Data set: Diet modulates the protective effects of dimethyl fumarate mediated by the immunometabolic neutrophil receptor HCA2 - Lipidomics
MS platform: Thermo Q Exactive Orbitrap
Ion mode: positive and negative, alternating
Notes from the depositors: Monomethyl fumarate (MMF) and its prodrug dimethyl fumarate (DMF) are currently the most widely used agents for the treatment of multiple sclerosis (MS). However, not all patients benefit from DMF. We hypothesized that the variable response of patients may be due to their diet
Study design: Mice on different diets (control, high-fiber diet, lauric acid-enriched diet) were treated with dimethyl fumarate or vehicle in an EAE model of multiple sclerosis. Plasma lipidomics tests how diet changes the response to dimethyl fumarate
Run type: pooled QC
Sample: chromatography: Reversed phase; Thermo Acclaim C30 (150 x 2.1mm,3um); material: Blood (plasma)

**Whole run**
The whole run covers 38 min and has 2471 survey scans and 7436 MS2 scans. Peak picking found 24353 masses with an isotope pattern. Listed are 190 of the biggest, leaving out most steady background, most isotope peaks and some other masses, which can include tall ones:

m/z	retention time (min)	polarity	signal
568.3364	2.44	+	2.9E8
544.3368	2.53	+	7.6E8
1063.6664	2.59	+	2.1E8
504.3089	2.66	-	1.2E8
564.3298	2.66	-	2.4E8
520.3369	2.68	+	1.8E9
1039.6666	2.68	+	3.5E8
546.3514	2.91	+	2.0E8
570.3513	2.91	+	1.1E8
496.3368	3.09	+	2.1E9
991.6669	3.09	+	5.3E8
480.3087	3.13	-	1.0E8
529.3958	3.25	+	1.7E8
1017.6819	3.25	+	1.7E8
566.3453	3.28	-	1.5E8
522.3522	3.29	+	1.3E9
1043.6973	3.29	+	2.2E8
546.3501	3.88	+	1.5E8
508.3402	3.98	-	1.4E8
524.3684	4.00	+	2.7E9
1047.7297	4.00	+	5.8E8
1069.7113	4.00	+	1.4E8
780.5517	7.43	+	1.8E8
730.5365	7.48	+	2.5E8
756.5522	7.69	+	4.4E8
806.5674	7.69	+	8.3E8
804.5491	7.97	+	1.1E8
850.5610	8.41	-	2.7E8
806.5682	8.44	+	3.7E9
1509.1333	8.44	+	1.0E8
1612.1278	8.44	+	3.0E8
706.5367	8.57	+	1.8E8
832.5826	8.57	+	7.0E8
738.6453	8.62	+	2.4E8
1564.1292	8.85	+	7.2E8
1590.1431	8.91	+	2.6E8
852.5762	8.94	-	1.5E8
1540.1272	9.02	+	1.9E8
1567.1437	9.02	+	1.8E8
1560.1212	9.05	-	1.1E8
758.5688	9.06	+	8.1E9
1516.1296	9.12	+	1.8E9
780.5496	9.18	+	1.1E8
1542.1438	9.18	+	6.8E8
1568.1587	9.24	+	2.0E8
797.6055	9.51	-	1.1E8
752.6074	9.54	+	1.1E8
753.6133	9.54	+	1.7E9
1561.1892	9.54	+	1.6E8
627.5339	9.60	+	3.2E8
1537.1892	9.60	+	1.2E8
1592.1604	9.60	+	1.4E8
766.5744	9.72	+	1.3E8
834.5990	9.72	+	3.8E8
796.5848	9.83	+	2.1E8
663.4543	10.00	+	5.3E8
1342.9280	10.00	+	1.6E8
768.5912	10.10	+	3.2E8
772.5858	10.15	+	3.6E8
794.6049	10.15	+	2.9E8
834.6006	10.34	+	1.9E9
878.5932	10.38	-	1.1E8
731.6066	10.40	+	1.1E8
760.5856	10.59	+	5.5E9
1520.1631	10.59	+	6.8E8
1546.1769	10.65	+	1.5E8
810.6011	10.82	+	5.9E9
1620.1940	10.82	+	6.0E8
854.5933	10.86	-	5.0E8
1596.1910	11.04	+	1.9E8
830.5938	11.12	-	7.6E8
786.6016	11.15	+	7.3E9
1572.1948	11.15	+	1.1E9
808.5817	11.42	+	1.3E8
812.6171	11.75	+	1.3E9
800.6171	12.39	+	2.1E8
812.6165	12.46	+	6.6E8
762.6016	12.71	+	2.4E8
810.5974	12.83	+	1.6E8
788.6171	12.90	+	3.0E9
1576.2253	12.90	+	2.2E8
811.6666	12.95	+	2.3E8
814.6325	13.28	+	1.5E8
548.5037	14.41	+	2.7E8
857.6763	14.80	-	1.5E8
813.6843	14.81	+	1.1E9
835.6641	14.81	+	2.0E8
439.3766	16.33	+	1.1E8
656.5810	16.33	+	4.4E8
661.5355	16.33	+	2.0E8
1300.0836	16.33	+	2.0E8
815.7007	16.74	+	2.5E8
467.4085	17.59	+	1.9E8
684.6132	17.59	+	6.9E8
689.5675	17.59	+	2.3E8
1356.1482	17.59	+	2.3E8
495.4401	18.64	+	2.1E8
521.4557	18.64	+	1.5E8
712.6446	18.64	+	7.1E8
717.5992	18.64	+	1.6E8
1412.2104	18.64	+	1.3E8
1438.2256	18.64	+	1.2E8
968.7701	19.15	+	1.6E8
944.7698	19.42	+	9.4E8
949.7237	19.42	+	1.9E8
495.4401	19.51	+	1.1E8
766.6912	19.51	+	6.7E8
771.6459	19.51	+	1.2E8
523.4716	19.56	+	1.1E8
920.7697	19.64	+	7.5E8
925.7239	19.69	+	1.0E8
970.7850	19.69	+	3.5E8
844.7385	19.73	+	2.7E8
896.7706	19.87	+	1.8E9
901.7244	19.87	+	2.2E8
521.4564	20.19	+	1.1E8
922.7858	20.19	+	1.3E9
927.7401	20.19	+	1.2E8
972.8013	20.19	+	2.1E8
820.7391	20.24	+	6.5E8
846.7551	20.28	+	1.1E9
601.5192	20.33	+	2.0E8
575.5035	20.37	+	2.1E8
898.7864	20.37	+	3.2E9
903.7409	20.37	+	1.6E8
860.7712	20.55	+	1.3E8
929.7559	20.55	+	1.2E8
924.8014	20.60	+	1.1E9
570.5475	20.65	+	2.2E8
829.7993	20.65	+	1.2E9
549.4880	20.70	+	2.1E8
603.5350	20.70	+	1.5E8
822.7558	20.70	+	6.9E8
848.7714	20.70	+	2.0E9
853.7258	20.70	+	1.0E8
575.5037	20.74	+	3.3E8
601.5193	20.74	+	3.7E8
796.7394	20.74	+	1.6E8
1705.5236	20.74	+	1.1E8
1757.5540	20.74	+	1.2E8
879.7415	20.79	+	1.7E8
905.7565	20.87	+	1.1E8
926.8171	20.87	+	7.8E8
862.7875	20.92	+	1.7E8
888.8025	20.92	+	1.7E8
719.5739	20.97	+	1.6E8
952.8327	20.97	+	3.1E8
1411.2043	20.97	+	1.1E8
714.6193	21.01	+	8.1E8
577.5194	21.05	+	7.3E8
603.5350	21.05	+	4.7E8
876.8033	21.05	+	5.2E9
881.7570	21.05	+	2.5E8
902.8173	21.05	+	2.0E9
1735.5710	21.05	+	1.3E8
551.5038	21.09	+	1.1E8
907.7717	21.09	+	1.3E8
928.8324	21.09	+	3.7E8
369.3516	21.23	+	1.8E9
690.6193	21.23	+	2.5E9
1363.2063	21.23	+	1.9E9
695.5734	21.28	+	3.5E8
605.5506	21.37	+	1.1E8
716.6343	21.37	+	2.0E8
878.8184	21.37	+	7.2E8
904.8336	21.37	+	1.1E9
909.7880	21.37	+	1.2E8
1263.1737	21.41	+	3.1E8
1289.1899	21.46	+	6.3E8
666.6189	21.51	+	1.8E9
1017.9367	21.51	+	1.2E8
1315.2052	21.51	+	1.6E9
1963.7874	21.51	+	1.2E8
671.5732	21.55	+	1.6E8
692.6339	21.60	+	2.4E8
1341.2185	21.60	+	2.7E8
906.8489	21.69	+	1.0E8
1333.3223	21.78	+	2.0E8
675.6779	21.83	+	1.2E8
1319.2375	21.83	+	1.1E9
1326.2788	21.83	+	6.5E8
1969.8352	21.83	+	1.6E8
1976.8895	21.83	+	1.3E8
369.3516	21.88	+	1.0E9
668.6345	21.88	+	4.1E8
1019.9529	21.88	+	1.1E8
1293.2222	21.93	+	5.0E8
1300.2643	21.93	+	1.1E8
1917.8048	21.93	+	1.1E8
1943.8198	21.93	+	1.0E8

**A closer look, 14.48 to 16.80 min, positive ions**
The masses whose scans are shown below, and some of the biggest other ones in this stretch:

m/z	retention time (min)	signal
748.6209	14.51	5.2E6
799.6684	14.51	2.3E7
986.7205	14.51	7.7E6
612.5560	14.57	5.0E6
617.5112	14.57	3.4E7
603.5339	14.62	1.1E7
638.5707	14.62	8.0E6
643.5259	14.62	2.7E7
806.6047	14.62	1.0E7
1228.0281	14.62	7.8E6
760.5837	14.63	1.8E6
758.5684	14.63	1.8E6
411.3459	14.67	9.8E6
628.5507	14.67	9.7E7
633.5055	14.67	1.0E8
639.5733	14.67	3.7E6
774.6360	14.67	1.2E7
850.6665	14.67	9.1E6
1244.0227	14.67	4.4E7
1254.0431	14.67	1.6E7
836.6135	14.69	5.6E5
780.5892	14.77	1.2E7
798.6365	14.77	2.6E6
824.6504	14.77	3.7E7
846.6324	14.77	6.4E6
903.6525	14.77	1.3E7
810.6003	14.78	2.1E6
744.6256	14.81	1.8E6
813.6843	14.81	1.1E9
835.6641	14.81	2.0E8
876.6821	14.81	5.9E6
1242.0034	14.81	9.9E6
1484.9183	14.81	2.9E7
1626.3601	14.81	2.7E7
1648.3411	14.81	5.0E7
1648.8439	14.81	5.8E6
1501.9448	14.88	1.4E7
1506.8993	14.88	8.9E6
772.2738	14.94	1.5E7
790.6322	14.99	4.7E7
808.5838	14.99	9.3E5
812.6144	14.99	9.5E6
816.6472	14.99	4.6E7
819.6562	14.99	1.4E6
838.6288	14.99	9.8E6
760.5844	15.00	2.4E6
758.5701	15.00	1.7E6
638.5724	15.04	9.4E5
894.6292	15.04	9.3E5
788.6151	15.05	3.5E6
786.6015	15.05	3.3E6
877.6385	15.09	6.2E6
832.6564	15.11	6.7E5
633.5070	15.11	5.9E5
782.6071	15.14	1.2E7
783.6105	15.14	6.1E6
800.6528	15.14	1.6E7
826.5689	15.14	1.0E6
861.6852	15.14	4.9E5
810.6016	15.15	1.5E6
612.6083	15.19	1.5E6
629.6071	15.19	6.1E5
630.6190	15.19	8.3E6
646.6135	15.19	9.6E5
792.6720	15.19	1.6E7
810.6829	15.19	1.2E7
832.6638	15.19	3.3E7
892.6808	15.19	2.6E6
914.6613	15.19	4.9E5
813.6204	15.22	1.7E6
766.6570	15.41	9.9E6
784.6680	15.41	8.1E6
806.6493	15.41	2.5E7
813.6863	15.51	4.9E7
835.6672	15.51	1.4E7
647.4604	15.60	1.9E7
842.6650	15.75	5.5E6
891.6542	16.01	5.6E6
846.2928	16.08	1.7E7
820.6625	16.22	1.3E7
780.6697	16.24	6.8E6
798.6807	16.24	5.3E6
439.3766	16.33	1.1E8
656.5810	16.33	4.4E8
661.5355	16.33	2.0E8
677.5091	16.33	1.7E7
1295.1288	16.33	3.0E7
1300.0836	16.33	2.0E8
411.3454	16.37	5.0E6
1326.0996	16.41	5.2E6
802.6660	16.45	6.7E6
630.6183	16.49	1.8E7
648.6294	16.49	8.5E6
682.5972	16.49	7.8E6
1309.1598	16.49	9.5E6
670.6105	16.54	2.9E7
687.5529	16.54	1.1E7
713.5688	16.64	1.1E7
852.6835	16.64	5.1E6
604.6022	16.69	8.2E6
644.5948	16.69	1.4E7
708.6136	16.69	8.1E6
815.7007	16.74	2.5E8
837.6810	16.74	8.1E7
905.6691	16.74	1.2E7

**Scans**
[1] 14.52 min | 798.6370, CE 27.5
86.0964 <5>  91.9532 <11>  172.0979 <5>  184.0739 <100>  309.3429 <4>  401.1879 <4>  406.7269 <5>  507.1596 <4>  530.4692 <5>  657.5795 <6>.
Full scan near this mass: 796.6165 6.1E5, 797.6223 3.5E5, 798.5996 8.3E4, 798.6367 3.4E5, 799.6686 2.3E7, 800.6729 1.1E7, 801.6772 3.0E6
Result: Level 3: PC O-38:3 | C46H88NO7P | [M+H]+.
Peak formulas, by exact mass: 86.0964: C5H12N+; 172.0979: C8H14NO3+; 184.0739: C5H15NO4P+; 530.4692: C31H65NO3P+

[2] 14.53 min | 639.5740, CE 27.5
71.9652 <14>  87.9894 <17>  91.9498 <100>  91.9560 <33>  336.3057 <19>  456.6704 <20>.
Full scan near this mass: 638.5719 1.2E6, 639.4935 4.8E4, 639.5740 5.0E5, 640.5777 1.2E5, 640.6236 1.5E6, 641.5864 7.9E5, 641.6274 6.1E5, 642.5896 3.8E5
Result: Reads as inorganic or metal-containing ion.

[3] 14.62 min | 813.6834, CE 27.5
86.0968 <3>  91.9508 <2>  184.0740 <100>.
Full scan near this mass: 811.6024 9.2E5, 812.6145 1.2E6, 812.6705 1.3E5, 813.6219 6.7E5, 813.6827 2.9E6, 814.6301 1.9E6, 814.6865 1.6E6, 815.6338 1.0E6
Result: [M+H]+ of SM 42:2;O2, C47H93N2O6P (rule-based lipid annotation).
Peak formulas, by exact mass: 184.0740: C5H15NO4P+

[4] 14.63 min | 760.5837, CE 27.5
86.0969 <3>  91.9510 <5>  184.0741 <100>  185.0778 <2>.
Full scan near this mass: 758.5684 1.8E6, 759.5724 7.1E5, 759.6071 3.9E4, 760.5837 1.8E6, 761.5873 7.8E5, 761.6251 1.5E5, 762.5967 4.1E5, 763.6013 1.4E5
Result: Fragments are those of a phosphatidylcholine. Mass fits PC 34:1, C42H82NO8P, as [M+H]+. Sum composition; the individual chains are not resolved.
Peak formulas, by exact mass: 184.0741: C5H15NO4P+

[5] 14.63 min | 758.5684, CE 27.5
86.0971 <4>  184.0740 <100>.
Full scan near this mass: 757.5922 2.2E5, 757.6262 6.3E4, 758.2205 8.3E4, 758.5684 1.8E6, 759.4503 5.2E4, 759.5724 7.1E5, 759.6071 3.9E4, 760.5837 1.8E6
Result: PC 34:2, C42H80NO8P, [M+H]+; phosphatidylcholine by its class-specific fragments.
Peak formulas, by exact mass: 86.0971: C5H12N+; 184.0740: C5H15NO4P+

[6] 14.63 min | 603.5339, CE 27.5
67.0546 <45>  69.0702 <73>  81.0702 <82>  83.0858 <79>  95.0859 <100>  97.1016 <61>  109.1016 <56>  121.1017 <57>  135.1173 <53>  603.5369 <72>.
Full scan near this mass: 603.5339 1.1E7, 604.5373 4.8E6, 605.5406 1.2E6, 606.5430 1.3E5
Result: C39H71O4+; most likely C39H72O5 as [M+H-H2O]+. No structure assigned.
Peak formulas, by exact mass: 67.0546: C5H7+; 69.0702: C5H9+; 81.0702: C6H9+; 83.0858: C6H11+; 95.0859: C7H11+; 97.1016: C7H13+; 109.1016: C8H13+; 121.1017: C9H13+; 135.1173: C10H15+; 603.5369: C39H71O4+ (precursor)

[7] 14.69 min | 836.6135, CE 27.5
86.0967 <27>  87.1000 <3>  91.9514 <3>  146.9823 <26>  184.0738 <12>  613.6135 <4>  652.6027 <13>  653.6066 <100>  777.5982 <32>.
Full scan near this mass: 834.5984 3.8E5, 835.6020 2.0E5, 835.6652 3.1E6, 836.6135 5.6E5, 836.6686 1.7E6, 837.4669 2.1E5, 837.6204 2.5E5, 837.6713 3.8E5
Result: [M+H]+ of PC 40:5, C48H86NO8P.
Peak formulas, by exact mass: 86.0967: C5H12N+; 184.0738: C5H15NO4P+; 652.6027: C44H78NO2+; 653.6066: C41H81O5+

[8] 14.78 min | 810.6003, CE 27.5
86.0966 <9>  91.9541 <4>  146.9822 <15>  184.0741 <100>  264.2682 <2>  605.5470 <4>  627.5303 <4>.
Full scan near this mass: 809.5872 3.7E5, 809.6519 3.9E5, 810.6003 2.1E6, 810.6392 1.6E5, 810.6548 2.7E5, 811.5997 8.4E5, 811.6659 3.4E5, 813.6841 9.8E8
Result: C46H85NO8P+; most likely C46H84NO8P as [M+H]+. No structure assigned.
Peak formulas, by exact mass: 86.0966: C5H12N+; 184.0741: C5H15NO4P+

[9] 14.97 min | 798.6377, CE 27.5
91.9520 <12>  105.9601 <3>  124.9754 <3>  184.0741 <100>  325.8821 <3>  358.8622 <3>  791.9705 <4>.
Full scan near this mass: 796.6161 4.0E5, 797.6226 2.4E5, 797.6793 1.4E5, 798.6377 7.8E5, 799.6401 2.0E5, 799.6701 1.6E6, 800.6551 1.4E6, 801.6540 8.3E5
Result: Lipid: PC O-38:3 (C46H88NO7P, [M+H]+).
Peak formulas, by exact mass: 184.0741: C5H15NO4P+

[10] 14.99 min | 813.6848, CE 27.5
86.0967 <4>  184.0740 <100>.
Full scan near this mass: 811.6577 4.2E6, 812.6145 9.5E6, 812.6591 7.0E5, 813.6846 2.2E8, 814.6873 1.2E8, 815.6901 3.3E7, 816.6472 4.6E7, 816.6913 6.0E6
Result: SM 42:2;O2, C47H93N2O6P, [M+H]+; sphingomyelin by its class-specific fragments.
Peak formulas, by exact mass: 184.0740: C5H15NO4P+

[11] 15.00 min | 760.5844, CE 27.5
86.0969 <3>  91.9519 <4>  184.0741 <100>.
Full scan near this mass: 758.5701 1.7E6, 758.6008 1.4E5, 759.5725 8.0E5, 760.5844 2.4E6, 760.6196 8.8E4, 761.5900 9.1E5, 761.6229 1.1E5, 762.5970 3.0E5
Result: phosphatidylcholine; PC 34:1; C42H82NO8P; [M+H]+. Sum composition; the individual chains are not resolved.
Peak formulas, by exact mass: 184.0741: C5H15NO4P+

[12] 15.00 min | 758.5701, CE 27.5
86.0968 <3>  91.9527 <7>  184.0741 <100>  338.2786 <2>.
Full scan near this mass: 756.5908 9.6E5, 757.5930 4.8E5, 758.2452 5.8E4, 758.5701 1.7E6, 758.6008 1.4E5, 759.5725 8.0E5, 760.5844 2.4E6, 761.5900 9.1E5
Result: phosphatidylcholine; PC 34:2; C42H80NO8P; [M+H]+.
Peak formulas, by exact mass: 184.0741: C5H15NO4P+

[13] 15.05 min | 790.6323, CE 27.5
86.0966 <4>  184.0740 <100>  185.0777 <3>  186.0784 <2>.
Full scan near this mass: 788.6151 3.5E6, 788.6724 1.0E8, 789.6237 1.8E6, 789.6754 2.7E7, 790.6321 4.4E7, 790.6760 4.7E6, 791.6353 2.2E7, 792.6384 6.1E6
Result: Lipid: PC 36:0 (C44H88NO8P, [M+H]+).
Peak formulas, by exact mass: 86.0966: C5H12N+; 184.0740: C5H15NO4P+

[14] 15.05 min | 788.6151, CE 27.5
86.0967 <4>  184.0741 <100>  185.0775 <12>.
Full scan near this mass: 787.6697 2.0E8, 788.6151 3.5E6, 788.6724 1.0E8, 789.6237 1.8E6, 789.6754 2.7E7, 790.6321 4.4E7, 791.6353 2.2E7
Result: C44H87NO8P+; most likely C44H86NO8P as [M+H]+. No structure assigned. Likely class: Glycerophospholipids.
Peak formulas, by exact mass: 184.0741: C5H15NO4P+

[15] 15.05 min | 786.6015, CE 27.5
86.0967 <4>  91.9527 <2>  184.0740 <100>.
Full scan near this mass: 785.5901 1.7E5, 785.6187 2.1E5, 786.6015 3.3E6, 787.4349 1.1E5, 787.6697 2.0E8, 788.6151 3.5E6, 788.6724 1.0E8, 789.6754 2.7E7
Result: The ion is C44H85NO8P+. Likely class: Glycerophospholipids.
Peak formulas, by exact mass: 184.0740: C5H15NO4P+

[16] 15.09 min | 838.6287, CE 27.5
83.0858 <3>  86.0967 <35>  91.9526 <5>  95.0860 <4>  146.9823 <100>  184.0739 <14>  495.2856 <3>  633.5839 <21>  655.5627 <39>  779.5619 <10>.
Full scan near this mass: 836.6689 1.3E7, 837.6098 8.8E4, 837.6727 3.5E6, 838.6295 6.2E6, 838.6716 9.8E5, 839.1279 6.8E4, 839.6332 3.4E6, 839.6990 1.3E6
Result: [M+Na]+ of PC 38:1, C46H90NO8P. Another ion of the same compound would help confirm this.
Peak formulas, by exact mass: 86.0967: C5H12N+; 95.0860: C7H11+; 146.9823: C2H5NaO4P+; 779.5619: C43H81NaO8P+ (C3H9N lost)

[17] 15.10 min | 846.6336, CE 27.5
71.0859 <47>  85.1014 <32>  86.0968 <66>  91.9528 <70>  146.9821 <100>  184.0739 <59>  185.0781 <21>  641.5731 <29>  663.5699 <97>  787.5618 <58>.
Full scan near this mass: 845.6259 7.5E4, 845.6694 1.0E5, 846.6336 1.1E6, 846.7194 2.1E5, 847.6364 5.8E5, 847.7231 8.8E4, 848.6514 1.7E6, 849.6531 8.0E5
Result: C48H90NNaO7P+; most likely C48H90NO7P as [M+Na]+. No structure assigned.
Peak formulas, by exact mass: 71.0859: C5H11+; 85.1014: C6H13+; 86.0968: C5H12N+; 146.9821: C2H5NaO4P+; 787.5618: C45H81NaO7P+ (C3H9N lost)

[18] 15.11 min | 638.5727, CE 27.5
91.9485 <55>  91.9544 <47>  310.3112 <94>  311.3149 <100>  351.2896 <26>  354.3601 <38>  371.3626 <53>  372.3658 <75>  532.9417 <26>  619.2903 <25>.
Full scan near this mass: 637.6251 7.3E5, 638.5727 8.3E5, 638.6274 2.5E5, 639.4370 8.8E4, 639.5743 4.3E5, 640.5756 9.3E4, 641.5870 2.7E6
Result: Tentative composition C39H76NO5+. A better scan would help confirm this. Some main peaks are unassigned, so the spectrum may be mixed.

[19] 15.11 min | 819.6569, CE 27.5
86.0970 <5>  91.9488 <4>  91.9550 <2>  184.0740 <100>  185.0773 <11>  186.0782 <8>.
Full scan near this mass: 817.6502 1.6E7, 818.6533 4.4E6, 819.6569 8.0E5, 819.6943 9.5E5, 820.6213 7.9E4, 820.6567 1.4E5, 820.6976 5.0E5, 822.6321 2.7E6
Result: C45H92N2O8P+; most likely C45H88NO8P as [M+NH4]+. No structure assigned. The spectrum may be mixed.
Peak formulas, by exact mass: 86.0970: C5H12N+; 184.0740: C5H15NO4P+

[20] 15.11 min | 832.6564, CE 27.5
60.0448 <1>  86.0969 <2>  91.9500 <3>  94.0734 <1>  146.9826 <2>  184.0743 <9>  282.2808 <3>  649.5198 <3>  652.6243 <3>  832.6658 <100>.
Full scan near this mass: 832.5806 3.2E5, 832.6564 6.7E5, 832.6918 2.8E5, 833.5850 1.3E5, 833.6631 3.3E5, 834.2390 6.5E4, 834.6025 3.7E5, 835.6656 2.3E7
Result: Tentative composition C50H91NO6P+. Another ion of the same compound would help confirm this.
Peak formulas, by exact mass: 60.0448: C2H6NO+; 86.0969: C5H12N+; 184.0743: C5H15NO4P+; 282.2808: C18H36NO+; 649.5198: C39H72NO4P+•; 832.6658: C50H91NO6P+ (precursor)

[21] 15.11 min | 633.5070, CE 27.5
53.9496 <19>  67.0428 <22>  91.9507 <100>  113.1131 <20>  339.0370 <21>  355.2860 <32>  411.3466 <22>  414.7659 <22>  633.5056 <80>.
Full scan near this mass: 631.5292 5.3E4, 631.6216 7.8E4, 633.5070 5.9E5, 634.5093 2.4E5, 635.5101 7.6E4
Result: The ion is C37H70NaO6+. Another ion of the same compound would help confirm this. Some main peaks are unassigned, so the spectrum may be mixed.

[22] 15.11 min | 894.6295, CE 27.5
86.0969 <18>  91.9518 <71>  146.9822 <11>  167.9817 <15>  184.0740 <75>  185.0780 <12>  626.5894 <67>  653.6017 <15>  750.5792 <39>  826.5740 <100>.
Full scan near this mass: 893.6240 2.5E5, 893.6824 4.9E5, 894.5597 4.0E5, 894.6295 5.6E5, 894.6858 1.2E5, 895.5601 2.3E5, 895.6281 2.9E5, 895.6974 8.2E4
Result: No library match. No confident formula. Precursor loses C5H8 to 826.5740. Fragments with one fitting formula: 86.0969 C5H12N+.

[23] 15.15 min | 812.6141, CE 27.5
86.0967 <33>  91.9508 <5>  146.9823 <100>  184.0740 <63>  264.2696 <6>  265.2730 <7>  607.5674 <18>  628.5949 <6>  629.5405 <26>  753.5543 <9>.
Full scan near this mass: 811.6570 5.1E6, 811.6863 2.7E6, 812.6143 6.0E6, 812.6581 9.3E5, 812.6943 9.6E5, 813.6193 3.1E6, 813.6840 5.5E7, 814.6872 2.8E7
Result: Elutes with scan 13, and the two masses fit one molecule, C44H88NO8P, as [M+H]+ there and [M+Na]+ here. Going by this scan only: The ion is C46H87NO8P+. A better scan would help confirm this.
Peak formulas, by exact mass: 86.0967: C5H12N+; 184.0740: C5H15NO4P+; 264.2696: C18H34N+; 607.5674: C39H75O4+

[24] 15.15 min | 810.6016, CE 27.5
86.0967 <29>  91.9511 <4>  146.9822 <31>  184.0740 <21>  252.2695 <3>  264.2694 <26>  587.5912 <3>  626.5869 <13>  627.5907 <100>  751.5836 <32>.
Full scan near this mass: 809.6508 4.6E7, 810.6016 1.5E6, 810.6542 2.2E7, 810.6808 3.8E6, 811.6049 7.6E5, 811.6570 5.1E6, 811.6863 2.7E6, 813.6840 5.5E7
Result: C46H85NO8P+; most likely C46H84NO8P as [M+H]+. No structure assigned. The spectrum may be mixed.
Peak formulas, by exact mass: 86.0967: C5H12N+; 184.0740: C5H15NO4P+; 264.2694: C18H34N+; 627.5907: C39H79O5+

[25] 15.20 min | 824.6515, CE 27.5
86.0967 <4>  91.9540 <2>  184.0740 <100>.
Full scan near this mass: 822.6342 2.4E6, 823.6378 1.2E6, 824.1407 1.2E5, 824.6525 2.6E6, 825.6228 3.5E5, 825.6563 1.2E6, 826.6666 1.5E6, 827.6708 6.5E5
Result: Appears at about the same time as scan 17, and together they fit one molecule, C48H90NO7P, as [M+Na]+ there and [M+H]+ here. ether phosphatidylcholine; PC O-40:4; C48H90NO7P; [M+H]+.
Peak formulas, by exact mass: 184.0740: C5H15NO4P+

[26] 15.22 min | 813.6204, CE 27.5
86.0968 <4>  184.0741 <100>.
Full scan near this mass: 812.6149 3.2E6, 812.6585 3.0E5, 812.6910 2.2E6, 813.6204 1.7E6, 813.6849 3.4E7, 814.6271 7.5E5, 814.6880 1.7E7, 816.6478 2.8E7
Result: [M+H]+ of PC 38:3, C46H86NO8P. The selected precursor is its M+1 isotope peak. The spectrum may be mixed.

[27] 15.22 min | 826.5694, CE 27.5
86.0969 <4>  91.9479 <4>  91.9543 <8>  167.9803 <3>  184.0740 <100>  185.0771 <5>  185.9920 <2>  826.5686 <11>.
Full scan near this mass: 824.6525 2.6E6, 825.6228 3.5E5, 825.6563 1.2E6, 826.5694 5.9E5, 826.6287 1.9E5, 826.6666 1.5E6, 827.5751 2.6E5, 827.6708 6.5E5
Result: A weak lead: PC 36:1, C44H86NO8P, [M+K]+. Another ion of the same compound would help confirm this. The spectrum may be mixed.
Peak formulas, by exact mass: 86.0969: C5H12N+; 826.5686: C44H86KNO8P+ (precursor)

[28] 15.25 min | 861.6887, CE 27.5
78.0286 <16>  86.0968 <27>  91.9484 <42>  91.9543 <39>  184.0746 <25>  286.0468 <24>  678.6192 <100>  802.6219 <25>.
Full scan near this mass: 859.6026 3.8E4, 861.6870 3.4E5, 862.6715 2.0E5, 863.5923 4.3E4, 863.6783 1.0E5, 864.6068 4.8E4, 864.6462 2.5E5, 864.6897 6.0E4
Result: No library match. No confident formula. Precursor loses C3H9N to 802.6219. Fragments with one fitting formula: 86.0968 C5H12N+.

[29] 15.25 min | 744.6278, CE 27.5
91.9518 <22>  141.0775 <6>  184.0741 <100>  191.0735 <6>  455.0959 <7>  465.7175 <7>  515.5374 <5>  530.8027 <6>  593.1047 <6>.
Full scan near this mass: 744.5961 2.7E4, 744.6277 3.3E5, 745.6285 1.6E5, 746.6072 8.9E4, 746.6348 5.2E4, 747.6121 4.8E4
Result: Tentative composition C43H87NO6P+.
Peak formulas, by exact mass: 184.0741: C5H15NO4P+

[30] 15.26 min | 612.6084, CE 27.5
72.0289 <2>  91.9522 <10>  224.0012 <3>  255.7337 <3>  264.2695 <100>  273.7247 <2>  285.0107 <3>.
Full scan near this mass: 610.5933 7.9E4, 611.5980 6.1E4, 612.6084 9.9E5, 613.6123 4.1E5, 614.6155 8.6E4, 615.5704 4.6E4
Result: A weak lead: Cer 42:2;O2, C42H81NO3, [M+H-2H2O]+. Another ion of the same compound would help confirm this.
Peak formulas, by exact mass: 264.2695: C18H34N+

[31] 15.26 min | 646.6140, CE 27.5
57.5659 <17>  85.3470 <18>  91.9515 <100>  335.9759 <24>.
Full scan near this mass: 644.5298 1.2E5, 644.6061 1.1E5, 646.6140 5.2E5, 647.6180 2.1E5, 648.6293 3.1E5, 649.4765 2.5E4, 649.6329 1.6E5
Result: The ion is C42H80NO3+. Another ion of the same compound would help confirm this. Some main peaks are unassigned, so the spectrum may be mixed.

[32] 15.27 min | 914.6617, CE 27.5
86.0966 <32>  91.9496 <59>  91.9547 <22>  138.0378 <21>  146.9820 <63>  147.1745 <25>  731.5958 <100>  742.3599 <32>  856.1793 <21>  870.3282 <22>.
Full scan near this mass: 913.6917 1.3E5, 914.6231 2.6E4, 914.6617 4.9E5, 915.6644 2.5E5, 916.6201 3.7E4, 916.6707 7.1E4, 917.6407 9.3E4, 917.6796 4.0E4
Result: Tentative composition C52H94NNaO8P+. Another ion of the same compound would help confirm this.

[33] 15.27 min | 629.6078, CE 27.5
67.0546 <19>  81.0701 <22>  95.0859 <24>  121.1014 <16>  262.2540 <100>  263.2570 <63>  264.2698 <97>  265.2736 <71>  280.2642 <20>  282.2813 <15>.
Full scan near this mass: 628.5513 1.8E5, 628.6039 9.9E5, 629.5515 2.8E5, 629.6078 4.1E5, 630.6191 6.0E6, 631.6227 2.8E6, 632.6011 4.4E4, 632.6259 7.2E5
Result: Likely the lipid Cer 42:3;O2 (C42H79NO3, [M+H-H2O]+). The selected precursor is its M+1 isotope peak.

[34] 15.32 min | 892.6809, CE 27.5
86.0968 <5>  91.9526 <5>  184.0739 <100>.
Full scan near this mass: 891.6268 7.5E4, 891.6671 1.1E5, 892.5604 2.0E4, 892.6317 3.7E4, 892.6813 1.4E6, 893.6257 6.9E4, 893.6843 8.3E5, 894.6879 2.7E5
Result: Lipid: PC 44:5 (C52H94NO8P, [M+H]+).
Peak formulas, by exact mass: 86.0968: C5H12N+; 184.0739: C5H15NO4P+

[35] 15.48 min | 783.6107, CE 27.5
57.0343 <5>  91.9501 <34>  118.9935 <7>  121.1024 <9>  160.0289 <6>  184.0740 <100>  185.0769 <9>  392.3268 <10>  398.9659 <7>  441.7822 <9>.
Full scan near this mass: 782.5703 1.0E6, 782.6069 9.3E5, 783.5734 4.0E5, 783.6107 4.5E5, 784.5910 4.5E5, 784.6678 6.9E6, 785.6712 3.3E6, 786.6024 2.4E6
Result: Tentative composition C45H85NO7P+. Likely class: Glycerophospholipids. The selected precursor is its M+1 isotope peak.

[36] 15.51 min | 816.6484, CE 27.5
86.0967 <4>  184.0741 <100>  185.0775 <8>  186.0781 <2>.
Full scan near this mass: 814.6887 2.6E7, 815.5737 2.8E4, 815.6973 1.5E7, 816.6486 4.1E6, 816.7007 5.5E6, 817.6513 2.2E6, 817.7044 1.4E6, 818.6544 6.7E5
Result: This mass peaks at the same time as that of scan 16, and together they fit one molecule, C46H90NO8P, as [M+Na]+ there and [M+H]+ here. So this ion is probably C46H91NO8P+.
Peak formulas, by exact mass: 86.0967: C5H12N+; 184.0741: C5H15NO4P+

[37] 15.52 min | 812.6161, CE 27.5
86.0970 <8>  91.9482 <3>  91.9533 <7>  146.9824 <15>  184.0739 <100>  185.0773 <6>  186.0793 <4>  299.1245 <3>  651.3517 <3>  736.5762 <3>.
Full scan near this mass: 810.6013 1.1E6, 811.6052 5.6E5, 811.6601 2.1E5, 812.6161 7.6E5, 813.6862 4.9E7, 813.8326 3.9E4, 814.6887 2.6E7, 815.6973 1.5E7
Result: This mass peaks at the same time as that of scan 13, and together they fit one molecule, C44H88NO8P, as [M+H]+ there and [M+Na]+ here. Going by this scan only: Likely the lipid PC 38:3 (C46H86NO8P, [M+H]+).
Peak formulas, by exact mass: 86.0970: C5H12N+; 184.0739: C5H15NO4P+

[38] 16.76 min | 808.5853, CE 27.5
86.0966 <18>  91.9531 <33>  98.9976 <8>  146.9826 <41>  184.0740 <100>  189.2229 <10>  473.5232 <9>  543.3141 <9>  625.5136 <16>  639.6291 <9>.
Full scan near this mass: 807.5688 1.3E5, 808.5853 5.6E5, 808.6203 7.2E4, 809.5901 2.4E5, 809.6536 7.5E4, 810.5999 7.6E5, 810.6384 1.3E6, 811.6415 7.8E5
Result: Tentative composition C44H84NNaO8P+. Another ion of the same compound would help confirm this.
Peak formulas, by exact mass: 86.0966: C5H12N+; 146.9826: C2H5NaO4P+; 639.6291: C41H83O4+

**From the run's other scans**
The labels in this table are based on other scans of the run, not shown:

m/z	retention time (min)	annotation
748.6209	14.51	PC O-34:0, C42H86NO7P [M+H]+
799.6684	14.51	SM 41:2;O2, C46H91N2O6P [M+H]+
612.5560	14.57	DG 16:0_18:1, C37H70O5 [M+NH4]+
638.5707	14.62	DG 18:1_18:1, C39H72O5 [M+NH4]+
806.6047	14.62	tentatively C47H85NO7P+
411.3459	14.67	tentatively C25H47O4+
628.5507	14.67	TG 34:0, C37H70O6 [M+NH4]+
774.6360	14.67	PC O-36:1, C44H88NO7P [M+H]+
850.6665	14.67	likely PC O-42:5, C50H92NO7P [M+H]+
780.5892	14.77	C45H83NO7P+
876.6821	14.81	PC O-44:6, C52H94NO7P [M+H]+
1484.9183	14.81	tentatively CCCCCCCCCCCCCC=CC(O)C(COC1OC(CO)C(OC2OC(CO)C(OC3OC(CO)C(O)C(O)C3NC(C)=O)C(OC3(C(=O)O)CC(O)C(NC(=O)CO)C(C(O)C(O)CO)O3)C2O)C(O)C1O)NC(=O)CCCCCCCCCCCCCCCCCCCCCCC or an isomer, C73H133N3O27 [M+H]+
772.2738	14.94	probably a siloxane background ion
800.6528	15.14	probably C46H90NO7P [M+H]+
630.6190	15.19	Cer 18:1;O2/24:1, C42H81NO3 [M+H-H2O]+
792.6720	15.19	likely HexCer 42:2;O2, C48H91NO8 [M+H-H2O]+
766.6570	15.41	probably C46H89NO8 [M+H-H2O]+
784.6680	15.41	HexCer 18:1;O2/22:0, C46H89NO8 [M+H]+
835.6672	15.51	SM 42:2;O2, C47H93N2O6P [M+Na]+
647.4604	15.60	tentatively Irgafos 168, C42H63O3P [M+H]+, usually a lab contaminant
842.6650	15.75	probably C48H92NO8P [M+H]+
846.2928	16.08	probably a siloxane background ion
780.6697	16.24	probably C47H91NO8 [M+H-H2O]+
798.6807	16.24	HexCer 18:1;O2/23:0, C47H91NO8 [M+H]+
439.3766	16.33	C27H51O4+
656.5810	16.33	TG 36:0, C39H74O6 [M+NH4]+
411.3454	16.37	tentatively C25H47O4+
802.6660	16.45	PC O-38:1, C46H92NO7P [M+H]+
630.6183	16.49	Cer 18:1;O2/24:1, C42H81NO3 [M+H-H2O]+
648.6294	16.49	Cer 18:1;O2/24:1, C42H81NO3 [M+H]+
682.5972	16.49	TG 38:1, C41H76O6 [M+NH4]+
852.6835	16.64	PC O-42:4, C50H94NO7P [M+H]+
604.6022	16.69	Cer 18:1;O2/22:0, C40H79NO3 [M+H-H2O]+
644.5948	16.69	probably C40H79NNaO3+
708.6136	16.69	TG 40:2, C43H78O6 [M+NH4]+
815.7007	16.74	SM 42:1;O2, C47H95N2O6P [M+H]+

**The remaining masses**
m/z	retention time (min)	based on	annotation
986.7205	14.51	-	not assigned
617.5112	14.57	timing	probably [M+Na]+ of the molecule that gives 612.5560 (DG 16:0_18:1)
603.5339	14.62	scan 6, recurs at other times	probably C39H72O5 [M+H-H2O]+ (perhaps background, or a peak's tail)
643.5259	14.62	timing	probably [M+Na]+ of the molecule that gives 638.5707 (DG 18:1_18:1)
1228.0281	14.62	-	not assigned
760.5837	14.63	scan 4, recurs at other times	PC 34:1, C42H82NO8P [M+H]+ (perhaps background, or a peak's tail)
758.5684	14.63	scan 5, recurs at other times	PC 34:2, C42H80NO8P [M+H]+ (perhaps background, or a peak's tail)
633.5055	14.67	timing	probably [M+Na]+ of the molecule that gives 628.5507 (TG 34:0)
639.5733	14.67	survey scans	probably an isotope peak of 638.5707
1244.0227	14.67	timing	probably [2M+Na]+ of the molecule that gives 628.5507 (TG 34:0)
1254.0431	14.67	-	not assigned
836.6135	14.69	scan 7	PC 40:5, C48H86NO8P [M+H]+
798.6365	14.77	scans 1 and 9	PC O-38:3, C46H88NO7P [M+H]+
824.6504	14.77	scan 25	PC O-40:4, C48H90NO7P [M+H]+
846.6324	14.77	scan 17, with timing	probably [M+Na]+ of the molecule that gives 824.6504 (PC O-40:4)
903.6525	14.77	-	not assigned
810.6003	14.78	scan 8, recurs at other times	probably C46H84NO8P [M+H]+ (perhaps background, or a peak's tail)
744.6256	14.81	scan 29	tentatively C43H87NO6P+
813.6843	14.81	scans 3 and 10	SM 42:2;O2, C47H93N2O6P [M+H]+
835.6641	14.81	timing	probably [M+Na]+ of the molecule that gives 813.6843 (SM 42:2;O2)
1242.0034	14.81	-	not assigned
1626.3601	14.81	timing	probably [2M+H]+ of the molecule that gives 813.6843 (SM 42:2;O2)
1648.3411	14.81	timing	probably [2M+Na]+ of the molecule that gives 813.6843 (SM 42:2;O2)
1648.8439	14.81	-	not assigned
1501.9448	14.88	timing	probably [M+NH4]+ of the molecule that gives 1484.9183 (C73H133N3O27)
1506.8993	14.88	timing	probably [M+Na]+ of the molecule that gives 1484.9183 (C73H133N3O27)
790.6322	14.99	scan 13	PC 36:0, C44H88NO8P [M+H]+
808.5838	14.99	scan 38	tentatively C44H84NNaO8P+
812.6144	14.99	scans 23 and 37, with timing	likely PC 38:3, C46H86NO8P [M+H]+, though it may just be [M+Na]+ of the molecule that gives 790.6322 (PC 36:0)
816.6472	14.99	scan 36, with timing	probably [M+H]+ of the molecule that gives 838.6288 (likely PC 38:1)
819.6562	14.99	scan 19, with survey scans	probably an isotope peak of 816.6472, and not the ion that its scan alone suggests
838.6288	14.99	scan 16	likely PC 38:1, C46H90NO8P [M+Na]+
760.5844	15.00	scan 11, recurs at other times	PC 34:1, C42H82NO8P [M+H]+ (perhaps background, or a peak's tail)
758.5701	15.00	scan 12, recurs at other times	PC 34:2, C42H80NO8P [M+H]+ (perhaps background, or a peak's tail)
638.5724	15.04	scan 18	tentatively C39H76NO5+ (the spectrum may be mixed)
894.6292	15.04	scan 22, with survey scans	probably an isotope peak of 893.6229
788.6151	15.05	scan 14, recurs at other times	probably C44H86NO8P [M+H]+ (perhaps background, or a peak's tail)
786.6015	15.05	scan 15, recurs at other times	C44H85NO8P+ (perhaps background, or a peak's tail)
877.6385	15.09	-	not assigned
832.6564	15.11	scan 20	tentatively C50H91NO6P+
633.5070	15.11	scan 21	probably C37H70NaO6+ (the spectrum may be mixed)
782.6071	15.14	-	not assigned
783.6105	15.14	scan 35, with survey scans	probably an isotope peak of 782.6071
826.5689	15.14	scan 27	tentatively PC 36:1, C44H86NO8P [M+K]+ (the spectrum may be mixed)
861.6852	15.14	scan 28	not assigned
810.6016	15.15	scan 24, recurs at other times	probably C46H84NO8P [M+H]+ (the spectrum may be mixed) (perhaps background, or a peak's tail)
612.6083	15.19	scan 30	tentatively Cer 42:2;O2, C42H81NO3 [M+H-2H2O]+
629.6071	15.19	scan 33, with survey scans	probably an isotope peak of 628.6036
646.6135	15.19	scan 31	probably C42H80NO3+ (the spectrum may be mixed)
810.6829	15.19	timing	probably [M+H]+ of the molecule that gives 792.6720 (likely HexCer 42:2;O2)
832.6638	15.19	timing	probably [M+Na]+ of the molecule that gives 792.6720 (likely HexCer 42:2;O2)
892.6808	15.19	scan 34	PC 44:5, C52H94NO8P [M+H]+
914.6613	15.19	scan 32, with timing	probably [M+Na]+ of the molecule that gives 892.6808 (PC 44:5)
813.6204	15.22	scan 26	perhaps an isotope peak of C46H87NO8P+
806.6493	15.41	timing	probably [M+Na]+ of the molecule that gives 784.6680 (HexCer 18:1;O2/22:0)
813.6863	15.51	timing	probably [M+H]+ of the molecule that gives 835.6672 (SM 42:2;O2)
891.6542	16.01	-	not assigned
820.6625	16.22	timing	probably [M+Na]+ of the molecule that gives 798.6807 (HexCer 18:1;O2/23:0)
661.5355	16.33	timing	probably [M+Na]+ of the molecule that gives 656.5810 (TG 36:0)
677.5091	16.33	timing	probably [M+K]+ of the molecule that gives 656.5810 (TG 36:0)
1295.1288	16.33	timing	probably [2M+NH4]+ of the molecule that gives 656.5810 (TG 36:0)
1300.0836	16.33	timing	probably [2M+Na]+ of the molecule that gives 656.5810 (TG 36:0)
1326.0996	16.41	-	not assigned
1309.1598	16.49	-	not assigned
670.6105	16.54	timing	probably [M+Na]+ of the molecule that gives 648.6294 (Cer 18:1;O2/24:1)
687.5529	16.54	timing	probably [M+Na]+ of the molecule that gives 682.5972 (TG 38:1)
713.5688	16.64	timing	probably [M+Na]+ of the molecule that gives 708.6136 (TG 40:2)
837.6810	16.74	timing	probably [M+Na]+ of the molecule that gives 815.7007 (SM 42:1;O2)
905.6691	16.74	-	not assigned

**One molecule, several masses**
- At 14.57 min, 2 masses probably come from one molecule, DG 16:0_18:1 (C37H70O5): 612.5560 [M+NH4]+ and 617.5112 [M+Na]+.
- At 14.62 min, 2 masses probably come from one molecule, DG 18:1_18:1 (C39H72O5): 638.5707 [M+NH4]+ and 643.5259 [M+Na]+.
- At 14.67 min, 3 masses probably come from one molecule, TG 34:0 (C37H70O6): 628.5507 [M+NH4]+, 633.5055 [M+Na]+ and 1244.0227 [2M+Na]+.
- At 14.77 min, 2 masses probably come from one molecule, PC O-40:4 (C48H90NO7P): 824.6504 [M+H]+ and 846.6324 [M+Na]+.
- At 14.81 min, 4 masses probably come from one molecule, SM 42:2;O2 (C47H93N2O6P): 813.6843 [M+H]+, 835.6641 [M+Na]+, 1626.3601 [2M+H]+ and 1648.3411 [2M+Na]+.
- At 14.81 min, 3 masses probably come from one molecule, tentatively CCCCCCCCCCCCCC=CC(O)C(COC1OC(CO)C(OC2OC(CO)C(OC3OC(CO)C(O)C(O)C3NC(C)=O)C(OC3(C(=O)O)CC(O)C(NC(=O)CO)C(C(O)C(O)CO)O3)C2O)C(O)C1O)NC(=O)CCCCCCCCCCCCCCCCCCCCCCC or an isomer (C73H133N3O27): 1484.9183 [M+H]+, 1506.8993 [M+Na]+ and 1501.9448 [M+NH4]+.
- At 14.99 min, 2 masses probably come from one molecule, likely PC 38:1 (C46H90NO8P): 838.6288 [M+Na]+ and 816.6472 [M+H]+.
- At 15.19 min, 2 masses probably come from one molecule, PC 44:5 (C52H94NO8P): 892.6808 [M+H]+ and 914.6613 [M+Na]+.
- At 15.19 min, 3 masses probably come from one molecule, likely HexCer 42:2;O2 (C48H91NO8): 792.6720 [M+H-H2O]+, 810.6829 [M+H]+ and 832.6638 [M+Na]+.
- At 15.41 min, 2 masses probably come from one molecule, HexCer 18:1;O2/22:0 (C46H89NO8): 784.6680 [M+H]+ and 806.6493 [M+Na]+.
- At 15.51 min, 2 masses probably come from one molecule, SM 42:2;O2 (C47H93N2O6P): 835.6672 [M+Na]+ and 813.6863 [M+H]+.
- At 16.24 min, 2 masses probably come from one molecule, HexCer 18:1;O2/23:0 (C47H91NO8): 798.6807 [M+H]+ and 820.6625 [M+Na]+.
- At 16.33 min, 5 masses probably come from one molecule, TG 36:0 (C39H74O6): 656.5810 [M+NH4]+, 661.5355 [M+Na]+, 677.5091 [M+K]+, 1300.0836 [2M+Na]+ and 1295.1288 [2M+NH4]+.
- At 16.49 min, 2 masses probably come from one molecule, Cer 18:1;O2/24:1 (C42H81NO3): 648.6294 [M+H]+ and 670.6105 [M+Na]+.
- At 16.49 min, 2 masses probably come from one molecule, TG 38:1 (C41H76O6): 682.5972 [M+NH4]+ and 687.5529 [M+Na]+.
- At 16.69 min, 2 masses probably come from one molecule, TG 40:2 (C43H78O6): 708.6136 [M+NH4]+ and 713.5688 [M+Na]+.
- At 16.74 min, 2 masses probably come from one molecule, SM 42:1;O2 (C47H95N2O6P): 815.7007 [M+H]+ and 837.6810 [M+Na]+.